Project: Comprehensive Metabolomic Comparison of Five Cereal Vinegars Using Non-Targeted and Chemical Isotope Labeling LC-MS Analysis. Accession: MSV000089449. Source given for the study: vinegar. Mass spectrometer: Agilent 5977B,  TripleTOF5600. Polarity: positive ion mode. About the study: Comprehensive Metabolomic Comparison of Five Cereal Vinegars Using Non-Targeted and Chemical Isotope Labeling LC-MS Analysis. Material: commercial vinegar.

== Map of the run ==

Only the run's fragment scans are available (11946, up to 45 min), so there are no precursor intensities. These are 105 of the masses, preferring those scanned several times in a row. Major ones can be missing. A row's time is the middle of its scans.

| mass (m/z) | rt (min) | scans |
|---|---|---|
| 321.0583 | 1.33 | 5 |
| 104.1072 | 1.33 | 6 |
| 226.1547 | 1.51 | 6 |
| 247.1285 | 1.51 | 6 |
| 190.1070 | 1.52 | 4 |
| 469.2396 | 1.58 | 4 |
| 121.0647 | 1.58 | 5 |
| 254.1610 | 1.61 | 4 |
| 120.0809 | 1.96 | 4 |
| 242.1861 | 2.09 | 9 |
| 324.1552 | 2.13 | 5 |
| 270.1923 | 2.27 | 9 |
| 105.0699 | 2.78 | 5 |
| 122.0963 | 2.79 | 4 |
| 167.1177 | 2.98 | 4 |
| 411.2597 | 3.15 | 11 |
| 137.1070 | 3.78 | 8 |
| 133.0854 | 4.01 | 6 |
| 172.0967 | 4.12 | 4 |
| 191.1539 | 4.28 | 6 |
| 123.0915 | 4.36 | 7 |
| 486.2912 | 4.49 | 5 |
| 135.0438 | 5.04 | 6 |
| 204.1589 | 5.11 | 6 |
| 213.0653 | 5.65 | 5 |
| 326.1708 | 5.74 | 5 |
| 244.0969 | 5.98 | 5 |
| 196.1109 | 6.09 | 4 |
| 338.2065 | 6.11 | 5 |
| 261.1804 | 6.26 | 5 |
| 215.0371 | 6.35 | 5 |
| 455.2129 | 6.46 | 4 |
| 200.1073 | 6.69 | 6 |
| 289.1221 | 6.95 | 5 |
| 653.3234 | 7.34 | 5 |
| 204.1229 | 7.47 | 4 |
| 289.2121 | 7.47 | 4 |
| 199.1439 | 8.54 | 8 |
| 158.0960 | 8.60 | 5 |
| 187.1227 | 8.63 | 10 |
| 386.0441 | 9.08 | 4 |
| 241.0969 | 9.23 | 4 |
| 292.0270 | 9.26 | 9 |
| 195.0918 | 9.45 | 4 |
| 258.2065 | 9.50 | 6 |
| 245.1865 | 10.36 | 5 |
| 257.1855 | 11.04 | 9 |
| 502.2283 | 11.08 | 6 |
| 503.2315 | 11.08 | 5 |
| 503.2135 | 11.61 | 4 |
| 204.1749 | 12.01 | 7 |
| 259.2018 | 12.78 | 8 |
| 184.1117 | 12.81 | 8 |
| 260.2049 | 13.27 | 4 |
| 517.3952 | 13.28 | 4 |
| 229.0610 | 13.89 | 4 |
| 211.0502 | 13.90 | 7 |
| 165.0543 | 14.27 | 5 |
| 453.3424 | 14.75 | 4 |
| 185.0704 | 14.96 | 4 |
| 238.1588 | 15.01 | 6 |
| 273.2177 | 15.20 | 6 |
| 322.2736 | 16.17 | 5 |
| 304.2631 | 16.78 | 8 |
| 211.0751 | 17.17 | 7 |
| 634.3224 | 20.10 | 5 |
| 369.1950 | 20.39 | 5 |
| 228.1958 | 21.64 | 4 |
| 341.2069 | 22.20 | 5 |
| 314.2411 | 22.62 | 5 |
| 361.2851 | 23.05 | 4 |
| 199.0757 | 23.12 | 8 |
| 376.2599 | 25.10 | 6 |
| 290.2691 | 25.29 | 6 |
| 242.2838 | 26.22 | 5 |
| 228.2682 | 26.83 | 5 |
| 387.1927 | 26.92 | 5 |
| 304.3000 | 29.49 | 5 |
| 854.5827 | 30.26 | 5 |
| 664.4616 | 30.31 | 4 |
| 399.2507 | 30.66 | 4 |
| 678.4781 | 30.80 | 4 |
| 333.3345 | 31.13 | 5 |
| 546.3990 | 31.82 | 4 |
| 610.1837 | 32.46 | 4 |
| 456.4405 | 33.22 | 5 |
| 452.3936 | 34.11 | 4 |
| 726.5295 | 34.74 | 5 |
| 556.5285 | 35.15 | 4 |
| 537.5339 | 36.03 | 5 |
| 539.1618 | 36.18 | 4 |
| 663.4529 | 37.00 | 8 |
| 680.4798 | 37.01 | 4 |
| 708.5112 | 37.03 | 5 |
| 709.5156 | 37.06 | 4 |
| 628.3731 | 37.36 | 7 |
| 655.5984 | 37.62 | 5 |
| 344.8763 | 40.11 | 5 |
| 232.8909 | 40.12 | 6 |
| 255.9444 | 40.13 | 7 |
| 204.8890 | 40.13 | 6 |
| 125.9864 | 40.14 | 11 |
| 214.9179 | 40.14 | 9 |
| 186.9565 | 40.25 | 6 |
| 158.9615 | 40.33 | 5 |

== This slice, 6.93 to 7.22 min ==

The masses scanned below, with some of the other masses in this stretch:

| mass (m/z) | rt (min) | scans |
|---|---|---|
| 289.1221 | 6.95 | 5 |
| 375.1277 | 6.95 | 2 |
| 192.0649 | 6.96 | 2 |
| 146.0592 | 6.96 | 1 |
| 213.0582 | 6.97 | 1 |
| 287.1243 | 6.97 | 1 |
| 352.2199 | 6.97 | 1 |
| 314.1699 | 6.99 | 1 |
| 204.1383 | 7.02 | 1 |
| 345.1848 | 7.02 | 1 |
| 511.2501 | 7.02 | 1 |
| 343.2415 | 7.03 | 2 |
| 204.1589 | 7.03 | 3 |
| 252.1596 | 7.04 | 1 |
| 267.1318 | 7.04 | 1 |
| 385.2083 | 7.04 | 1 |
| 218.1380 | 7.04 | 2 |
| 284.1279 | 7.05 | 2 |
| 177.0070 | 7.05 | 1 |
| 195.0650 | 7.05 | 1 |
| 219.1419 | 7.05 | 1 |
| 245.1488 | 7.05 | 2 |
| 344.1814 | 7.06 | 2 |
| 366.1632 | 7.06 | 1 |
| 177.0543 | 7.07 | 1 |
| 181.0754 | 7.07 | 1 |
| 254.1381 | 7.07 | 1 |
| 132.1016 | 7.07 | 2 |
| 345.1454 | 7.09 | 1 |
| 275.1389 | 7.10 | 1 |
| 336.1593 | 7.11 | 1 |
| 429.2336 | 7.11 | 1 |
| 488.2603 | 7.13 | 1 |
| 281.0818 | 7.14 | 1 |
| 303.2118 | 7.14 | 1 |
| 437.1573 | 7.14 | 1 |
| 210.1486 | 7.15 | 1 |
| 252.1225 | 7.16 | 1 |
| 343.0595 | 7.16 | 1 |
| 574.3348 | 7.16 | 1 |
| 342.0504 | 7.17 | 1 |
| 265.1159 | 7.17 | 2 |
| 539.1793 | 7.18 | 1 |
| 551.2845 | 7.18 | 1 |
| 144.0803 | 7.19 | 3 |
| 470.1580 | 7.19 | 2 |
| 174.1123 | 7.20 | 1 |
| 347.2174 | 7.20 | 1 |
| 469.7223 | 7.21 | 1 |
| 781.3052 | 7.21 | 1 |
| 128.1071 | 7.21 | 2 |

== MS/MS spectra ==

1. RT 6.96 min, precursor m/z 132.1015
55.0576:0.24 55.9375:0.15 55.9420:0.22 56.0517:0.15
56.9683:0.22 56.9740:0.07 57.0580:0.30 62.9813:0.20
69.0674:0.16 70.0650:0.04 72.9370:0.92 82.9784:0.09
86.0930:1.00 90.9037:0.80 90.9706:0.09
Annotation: Composition C6H14NO2+; not identified further. May be an in-source fragment. Much of the strong signal is not assigned to this ion.

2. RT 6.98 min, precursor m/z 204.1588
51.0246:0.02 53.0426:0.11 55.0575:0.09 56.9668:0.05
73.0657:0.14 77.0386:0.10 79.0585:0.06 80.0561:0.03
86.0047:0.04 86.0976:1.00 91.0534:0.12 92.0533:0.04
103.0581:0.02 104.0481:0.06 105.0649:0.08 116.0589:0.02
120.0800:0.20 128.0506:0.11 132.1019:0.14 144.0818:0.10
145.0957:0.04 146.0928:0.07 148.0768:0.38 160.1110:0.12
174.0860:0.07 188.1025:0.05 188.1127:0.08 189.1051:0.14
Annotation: C10H22NO3+; most likely C10H21NO3 as [M+H]+. No structure assigned. Estimated probability 0.85. Likely class: Carboxylic acids and derivatives.
Possible structures for C10H21NO3 [M+H]+ (probability):
CC(C)CC(NC(C)(C)CO)C(=O)O (in silico) 15%
4-hydroxybutyl 2-amino-4-methylpentanoate, CC(C)CC(N)C(=O)OCCCCO 4%
not listed 81%
Peak formulas, by exact mass:
73.0657 = C4H9O+
77.0386 = C6H5+
86.0976 = C5H12N+
91.0534 = C7H7+
120.0800 = C8H10N+
132.1019 = C6H14NO2+ loss of C4H8O

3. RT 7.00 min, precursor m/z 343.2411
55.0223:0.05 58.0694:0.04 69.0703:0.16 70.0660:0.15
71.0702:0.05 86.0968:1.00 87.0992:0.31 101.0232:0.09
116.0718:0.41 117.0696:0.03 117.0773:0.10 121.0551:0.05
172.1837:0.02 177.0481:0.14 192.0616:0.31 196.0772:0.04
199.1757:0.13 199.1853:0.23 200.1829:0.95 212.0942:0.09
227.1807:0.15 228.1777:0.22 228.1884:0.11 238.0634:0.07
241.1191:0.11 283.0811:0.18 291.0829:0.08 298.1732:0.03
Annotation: Composition C17H32N3O4+; not identified further. The selected precursor is its M+1 isotope peak.

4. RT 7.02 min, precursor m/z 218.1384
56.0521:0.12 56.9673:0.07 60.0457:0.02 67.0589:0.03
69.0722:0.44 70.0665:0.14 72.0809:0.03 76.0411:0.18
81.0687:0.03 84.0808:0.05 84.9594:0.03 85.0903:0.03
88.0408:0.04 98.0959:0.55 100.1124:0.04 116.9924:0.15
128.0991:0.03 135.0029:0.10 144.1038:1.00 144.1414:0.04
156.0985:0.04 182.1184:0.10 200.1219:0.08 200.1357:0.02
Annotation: Composition C10H20NO4+; not identified further. A better scan would help confirm this. Much of the strong signal is not assigned to this ion.

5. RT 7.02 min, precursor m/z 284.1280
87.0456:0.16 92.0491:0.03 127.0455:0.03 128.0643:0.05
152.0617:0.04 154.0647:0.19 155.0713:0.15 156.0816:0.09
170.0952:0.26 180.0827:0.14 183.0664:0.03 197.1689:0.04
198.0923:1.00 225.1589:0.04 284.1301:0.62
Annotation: Composition C17H18NO3+; not identified further. Estimated probability 0.99.
Peak formulas, by exact mass:
154.0647 = C11H8N+
155.0713 = C8H11O3+
156.0816 = C11H10N+
198.0923 = C13H12NO+ loss of C4H6O2
284.1301 = C17H18NO3+ (precursor)

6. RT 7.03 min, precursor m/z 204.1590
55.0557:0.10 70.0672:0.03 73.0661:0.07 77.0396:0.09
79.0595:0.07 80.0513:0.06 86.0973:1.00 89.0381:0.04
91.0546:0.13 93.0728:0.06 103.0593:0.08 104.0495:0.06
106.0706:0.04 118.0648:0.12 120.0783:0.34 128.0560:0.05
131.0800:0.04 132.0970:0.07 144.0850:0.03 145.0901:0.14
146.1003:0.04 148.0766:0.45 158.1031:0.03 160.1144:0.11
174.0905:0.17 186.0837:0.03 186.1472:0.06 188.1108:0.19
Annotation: C10H22NO3+; most likely C10H21NO3 as [M+H]+. No structure assigned. Estimated probability 0.84. Likely class: Carboxylic acids and derivatives.
Possible structures for C10H21NO3 [M+H]+ (probability):
CC(C)CC(NC(C)(C)CO)C(=O)O (in silico) 15%
4-hydroxybutyl 2-amino-4-methylpentanoate, CC(C)CC(N)C(=O)OCCCCO 4%
not listed 81%
Peak formulas, by exact mass:
73.0661 = C4H9O+
77.0396 = C6H5+
86.0973 = C5H12N+
89.0381 = C7H5+
91.0546 = C7H7+

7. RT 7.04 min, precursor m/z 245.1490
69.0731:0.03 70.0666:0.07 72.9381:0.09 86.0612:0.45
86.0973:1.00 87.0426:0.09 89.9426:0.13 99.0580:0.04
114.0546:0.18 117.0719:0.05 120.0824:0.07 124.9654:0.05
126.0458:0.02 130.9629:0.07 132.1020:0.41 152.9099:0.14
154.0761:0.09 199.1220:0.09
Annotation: C11H21N2O4+; most likely C11H20N2O4 as [M+H]+. No structure assigned. Estimated probability 0.84. Likely class: Carboxylic acids and derivatives.
Possible structures for C11H20N2O4 [M+H]+ (probability):
hydroxyprolyl-l-leucine, CC(C)CC(NC(=O)C1CC(O)CN1)C(=O)O 17%
Hydroxyprolyl-Isoleucine, CCC(C)C(NC(=O)C1CC(O)CN1)C(=O)O 12%
2-(2-acetamidopropanoylamino)hexanoic acid, CCCCC(NC(=O)C(C)NC(C)=O)C(=O)O 10%
not listed 61%
Peak formulas, by exact mass:
86.0612 = C4H8NO+
86.0973 = C5H12N+
114.0546 = C5H8NO2+
132.1020 = C6H14NO2+

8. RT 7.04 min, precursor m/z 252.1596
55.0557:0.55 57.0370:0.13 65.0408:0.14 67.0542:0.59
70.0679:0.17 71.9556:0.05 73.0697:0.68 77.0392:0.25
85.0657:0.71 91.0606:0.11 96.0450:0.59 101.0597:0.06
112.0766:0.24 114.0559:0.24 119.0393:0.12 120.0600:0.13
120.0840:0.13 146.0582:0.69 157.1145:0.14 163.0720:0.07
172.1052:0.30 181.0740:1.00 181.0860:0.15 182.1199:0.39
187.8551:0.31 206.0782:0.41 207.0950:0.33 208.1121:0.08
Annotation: Low-mass fragments fit 114.0559 C5H8NO2+, 112.0766 C6H10NO+, 85.0657 C5H9O+, 77.0392 C6H5+, 67.0542 C5H7+.

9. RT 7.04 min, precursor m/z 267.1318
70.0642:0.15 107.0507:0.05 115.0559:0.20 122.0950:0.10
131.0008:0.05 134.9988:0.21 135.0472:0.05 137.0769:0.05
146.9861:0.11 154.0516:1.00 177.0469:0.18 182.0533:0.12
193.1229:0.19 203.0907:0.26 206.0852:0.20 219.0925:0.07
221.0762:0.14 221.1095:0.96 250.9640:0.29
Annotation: Best ion formula, uncertain: C11H20N2NaO4+. This ion alone may not settle the call.

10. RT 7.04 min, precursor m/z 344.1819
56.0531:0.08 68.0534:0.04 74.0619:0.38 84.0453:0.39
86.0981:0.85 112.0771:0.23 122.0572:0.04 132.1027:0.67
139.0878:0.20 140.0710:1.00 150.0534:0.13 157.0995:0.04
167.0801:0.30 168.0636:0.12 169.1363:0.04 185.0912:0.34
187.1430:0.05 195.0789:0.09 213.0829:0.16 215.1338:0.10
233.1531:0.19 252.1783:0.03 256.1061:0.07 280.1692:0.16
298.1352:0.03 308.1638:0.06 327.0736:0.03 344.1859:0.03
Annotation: Composition C15H26N3O6+; not identified further. Estimated probability 1.00.
Peak formulas, by exact mass:
84.0453 = C4H6NO+
112.0771 = C6H10NO+
132.1027 = C6H14NO2+
139.0878 = C7H11N2O+
140.0710 = C7H10NO2+
185.0912 = C8H13N2O3+
233.1531 = C13H19N3O+•
344.1859 = C15H26N3O6+ (precursor)

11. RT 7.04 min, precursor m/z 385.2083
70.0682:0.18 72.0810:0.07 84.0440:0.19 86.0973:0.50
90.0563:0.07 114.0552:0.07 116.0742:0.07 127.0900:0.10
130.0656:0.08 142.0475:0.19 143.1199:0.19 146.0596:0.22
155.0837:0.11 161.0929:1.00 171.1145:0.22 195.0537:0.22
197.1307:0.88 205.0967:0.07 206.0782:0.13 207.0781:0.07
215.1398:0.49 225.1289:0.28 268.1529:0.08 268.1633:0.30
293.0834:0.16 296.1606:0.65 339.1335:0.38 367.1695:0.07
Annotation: Composition C17H29N4O6+; not identified further. This ion alone may not settle the call. Estimated probability 0.91.
Peak formulas, by exact mass:
72.0810 = C4H10N+
84.0440 = C4H6NO+
86.0973 = C5H12N+
90.0563 = C3H8NO2+
114.0552 = C5H8NO2+
130.0656 = C9H8N+
146.0596 = C9H8NO+
161.0929 = C6H13N2O3+
171.1145 = C8H15N2O2+
195.0537 = C9H9NO4+•
205.0967 = C11H13N2O2+
206.0782 = C6H12N3O5+
207.0781 = C10H11N2O3+
215.1398 = C10H19N2O3+
296.1606 = C14H22N3O4+ loss of C3H7NO2

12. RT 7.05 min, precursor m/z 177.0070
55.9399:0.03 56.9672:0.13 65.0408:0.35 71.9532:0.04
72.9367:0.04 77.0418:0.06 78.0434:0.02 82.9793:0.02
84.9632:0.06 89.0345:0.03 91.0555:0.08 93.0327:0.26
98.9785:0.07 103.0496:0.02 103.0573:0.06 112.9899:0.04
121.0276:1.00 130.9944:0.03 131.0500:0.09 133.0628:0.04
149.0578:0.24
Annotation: Likely inorganic or metal-containing ion. A better scan would help confirm this. Estimated probability 0.78.

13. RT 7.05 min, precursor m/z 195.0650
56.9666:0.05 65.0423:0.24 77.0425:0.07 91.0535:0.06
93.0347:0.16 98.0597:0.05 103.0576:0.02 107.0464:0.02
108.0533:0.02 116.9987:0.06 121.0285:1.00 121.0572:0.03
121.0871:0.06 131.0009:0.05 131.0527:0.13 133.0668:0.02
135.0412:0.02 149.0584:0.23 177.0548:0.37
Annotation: C10H11O4+; most likely C10H10O4 as [M+H]+. No structure assigned. Estimated probability 0.75.
Peak formulas, by exact mass:
91.0535 = C7H7+
93.0347 = C6H5O+
121.0285 = C7H5O2+ loss of C3H6O2
177.0548 = C10H9O3+ loss of H2O

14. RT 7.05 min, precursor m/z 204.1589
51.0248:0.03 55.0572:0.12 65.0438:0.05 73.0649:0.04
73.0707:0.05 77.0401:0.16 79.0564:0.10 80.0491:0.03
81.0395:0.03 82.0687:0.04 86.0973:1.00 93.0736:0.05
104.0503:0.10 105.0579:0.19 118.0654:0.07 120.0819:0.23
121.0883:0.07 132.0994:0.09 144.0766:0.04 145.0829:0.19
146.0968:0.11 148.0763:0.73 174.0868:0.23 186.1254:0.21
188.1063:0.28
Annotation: C10H22NO3+; most likely C10H21NO3 as [M+H]+. No structure assigned.

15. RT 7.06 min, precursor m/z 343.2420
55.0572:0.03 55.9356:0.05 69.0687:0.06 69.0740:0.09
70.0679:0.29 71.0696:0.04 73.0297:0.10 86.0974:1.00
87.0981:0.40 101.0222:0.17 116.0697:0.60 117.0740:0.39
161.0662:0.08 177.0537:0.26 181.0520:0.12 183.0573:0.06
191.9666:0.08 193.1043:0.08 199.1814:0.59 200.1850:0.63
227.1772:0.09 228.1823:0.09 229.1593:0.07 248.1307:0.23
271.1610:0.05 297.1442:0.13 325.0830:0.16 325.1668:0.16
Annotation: Best ion formula, uncertain: C17H32N3O4+. The selected precursor is its M+1 isotope peak.

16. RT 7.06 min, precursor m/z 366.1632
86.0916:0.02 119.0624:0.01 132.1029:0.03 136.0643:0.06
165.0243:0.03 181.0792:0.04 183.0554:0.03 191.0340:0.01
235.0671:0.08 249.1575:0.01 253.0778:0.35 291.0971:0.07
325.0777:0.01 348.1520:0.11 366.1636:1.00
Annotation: Composition C15H25N3NaO6+; not identified further. This ion alone may not settle the call.

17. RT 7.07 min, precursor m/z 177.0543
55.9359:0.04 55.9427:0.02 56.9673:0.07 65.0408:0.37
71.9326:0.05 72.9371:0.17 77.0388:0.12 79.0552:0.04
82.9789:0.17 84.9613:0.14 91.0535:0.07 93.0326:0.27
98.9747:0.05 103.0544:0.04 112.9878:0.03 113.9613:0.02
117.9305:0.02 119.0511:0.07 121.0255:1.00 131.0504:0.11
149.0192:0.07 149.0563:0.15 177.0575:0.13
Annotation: Composition C10H9O3+; not identified further. This ion alone may not settle the call. Much of the strong signal is not assigned to this ion.

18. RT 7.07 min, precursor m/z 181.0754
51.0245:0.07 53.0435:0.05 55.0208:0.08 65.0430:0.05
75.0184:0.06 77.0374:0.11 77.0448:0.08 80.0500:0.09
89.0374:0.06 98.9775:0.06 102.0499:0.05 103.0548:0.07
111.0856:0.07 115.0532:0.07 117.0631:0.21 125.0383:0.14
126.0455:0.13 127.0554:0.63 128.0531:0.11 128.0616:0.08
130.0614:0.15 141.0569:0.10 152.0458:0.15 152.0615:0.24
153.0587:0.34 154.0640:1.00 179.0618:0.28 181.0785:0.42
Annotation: Composition C12H9N2+; not identified further. A better scan would help confirm this.

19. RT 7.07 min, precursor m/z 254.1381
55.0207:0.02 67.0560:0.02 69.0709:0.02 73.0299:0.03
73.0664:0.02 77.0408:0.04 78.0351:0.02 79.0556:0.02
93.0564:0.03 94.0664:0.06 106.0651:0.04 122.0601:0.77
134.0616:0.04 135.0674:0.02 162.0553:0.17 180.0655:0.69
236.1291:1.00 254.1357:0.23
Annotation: C13H20NO4+; most likely C13H19NO4 as [M+H]+. No structure assigned. Estimated probability 0.96.
Peak formulas, by exact mass:
94.0664 = C6H8N+
106.0651 = C7H8N+
122.0601 = C7H8NO+
180.0655 = C9H10NO3+ loss of C4H10O
236.1291 = C13H18NO3+ loss of H2O

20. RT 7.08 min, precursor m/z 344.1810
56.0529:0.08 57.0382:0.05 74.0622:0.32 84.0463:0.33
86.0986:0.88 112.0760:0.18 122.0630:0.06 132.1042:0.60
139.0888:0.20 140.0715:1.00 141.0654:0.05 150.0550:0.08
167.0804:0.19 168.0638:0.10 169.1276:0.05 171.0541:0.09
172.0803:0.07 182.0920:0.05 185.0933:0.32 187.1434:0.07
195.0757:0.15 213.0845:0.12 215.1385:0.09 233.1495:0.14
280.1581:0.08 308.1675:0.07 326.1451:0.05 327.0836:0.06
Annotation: Composition C15H26N3O6+; not identified further. Much of the strong signal is not assigned to this ion.

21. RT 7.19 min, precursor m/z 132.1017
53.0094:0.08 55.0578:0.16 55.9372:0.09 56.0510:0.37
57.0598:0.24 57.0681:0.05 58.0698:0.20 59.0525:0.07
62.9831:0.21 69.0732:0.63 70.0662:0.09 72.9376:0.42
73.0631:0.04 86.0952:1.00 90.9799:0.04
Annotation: Composition C6H14NO2+; not identified further. Much of the strong signal is not assigned to this ion.

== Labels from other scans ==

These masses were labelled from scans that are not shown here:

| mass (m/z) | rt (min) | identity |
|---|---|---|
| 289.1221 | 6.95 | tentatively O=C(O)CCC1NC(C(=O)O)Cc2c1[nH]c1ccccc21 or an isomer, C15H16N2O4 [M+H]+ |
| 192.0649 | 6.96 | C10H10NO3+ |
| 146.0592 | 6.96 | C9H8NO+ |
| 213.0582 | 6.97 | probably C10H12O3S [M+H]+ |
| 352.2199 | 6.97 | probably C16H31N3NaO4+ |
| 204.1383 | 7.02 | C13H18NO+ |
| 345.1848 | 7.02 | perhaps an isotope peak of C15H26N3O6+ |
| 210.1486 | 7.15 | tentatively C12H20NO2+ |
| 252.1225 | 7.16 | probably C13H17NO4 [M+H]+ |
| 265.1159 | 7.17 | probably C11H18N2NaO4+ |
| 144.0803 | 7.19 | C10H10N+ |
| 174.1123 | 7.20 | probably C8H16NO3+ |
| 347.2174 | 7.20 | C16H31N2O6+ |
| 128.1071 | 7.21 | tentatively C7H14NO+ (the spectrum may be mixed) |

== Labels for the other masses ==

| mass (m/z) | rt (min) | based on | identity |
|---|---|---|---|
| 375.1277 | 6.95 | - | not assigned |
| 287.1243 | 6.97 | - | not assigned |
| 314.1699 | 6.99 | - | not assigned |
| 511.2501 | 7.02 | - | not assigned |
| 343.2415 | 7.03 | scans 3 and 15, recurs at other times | perhaps an isotope peak of C17H32N3O4+ (perhaps background, or a peak's tail) |
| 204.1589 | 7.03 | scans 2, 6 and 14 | probably C10H21NO3 [M+H]+ |
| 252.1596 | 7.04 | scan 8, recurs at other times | not assigned (perhaps background, or a peak's tail) |
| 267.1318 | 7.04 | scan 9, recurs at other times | tentatively C11H20N2NaO4+ (perhaps background, or a peak's tail) |
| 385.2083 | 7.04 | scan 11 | probably C17H29N4O6+ |
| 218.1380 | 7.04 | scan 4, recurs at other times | probably C10H20NO4+ (the spectrum may be mixed) (perhaps background, or a peak's tail) |
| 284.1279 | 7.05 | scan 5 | C17H18NO3+ |
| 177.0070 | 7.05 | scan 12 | probably an inorganic or metal-containing ion |
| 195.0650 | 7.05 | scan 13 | probably C10H10O4 [M+H]+ |
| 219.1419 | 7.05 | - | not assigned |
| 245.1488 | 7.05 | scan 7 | probably C11H20N2O4 [M+H]+ |
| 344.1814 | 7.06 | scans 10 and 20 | C15H26N3O6+ |
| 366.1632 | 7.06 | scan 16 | probably C15H25N3NaO6+ |
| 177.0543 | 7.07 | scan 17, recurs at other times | probably C10H9O3+ (the spectrum may be mixed) (perhaps background, or a peak's tail) |
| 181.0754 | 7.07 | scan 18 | probably C12H9N2+ |
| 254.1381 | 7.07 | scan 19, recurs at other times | probably C13H19NO4 [M+H]+ (perhaps background, or a peak's tail) |
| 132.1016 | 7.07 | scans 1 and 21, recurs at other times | probably C6H14NO2+ (the spectrum may be mixed) (perhaps background, or a peak's tail) |
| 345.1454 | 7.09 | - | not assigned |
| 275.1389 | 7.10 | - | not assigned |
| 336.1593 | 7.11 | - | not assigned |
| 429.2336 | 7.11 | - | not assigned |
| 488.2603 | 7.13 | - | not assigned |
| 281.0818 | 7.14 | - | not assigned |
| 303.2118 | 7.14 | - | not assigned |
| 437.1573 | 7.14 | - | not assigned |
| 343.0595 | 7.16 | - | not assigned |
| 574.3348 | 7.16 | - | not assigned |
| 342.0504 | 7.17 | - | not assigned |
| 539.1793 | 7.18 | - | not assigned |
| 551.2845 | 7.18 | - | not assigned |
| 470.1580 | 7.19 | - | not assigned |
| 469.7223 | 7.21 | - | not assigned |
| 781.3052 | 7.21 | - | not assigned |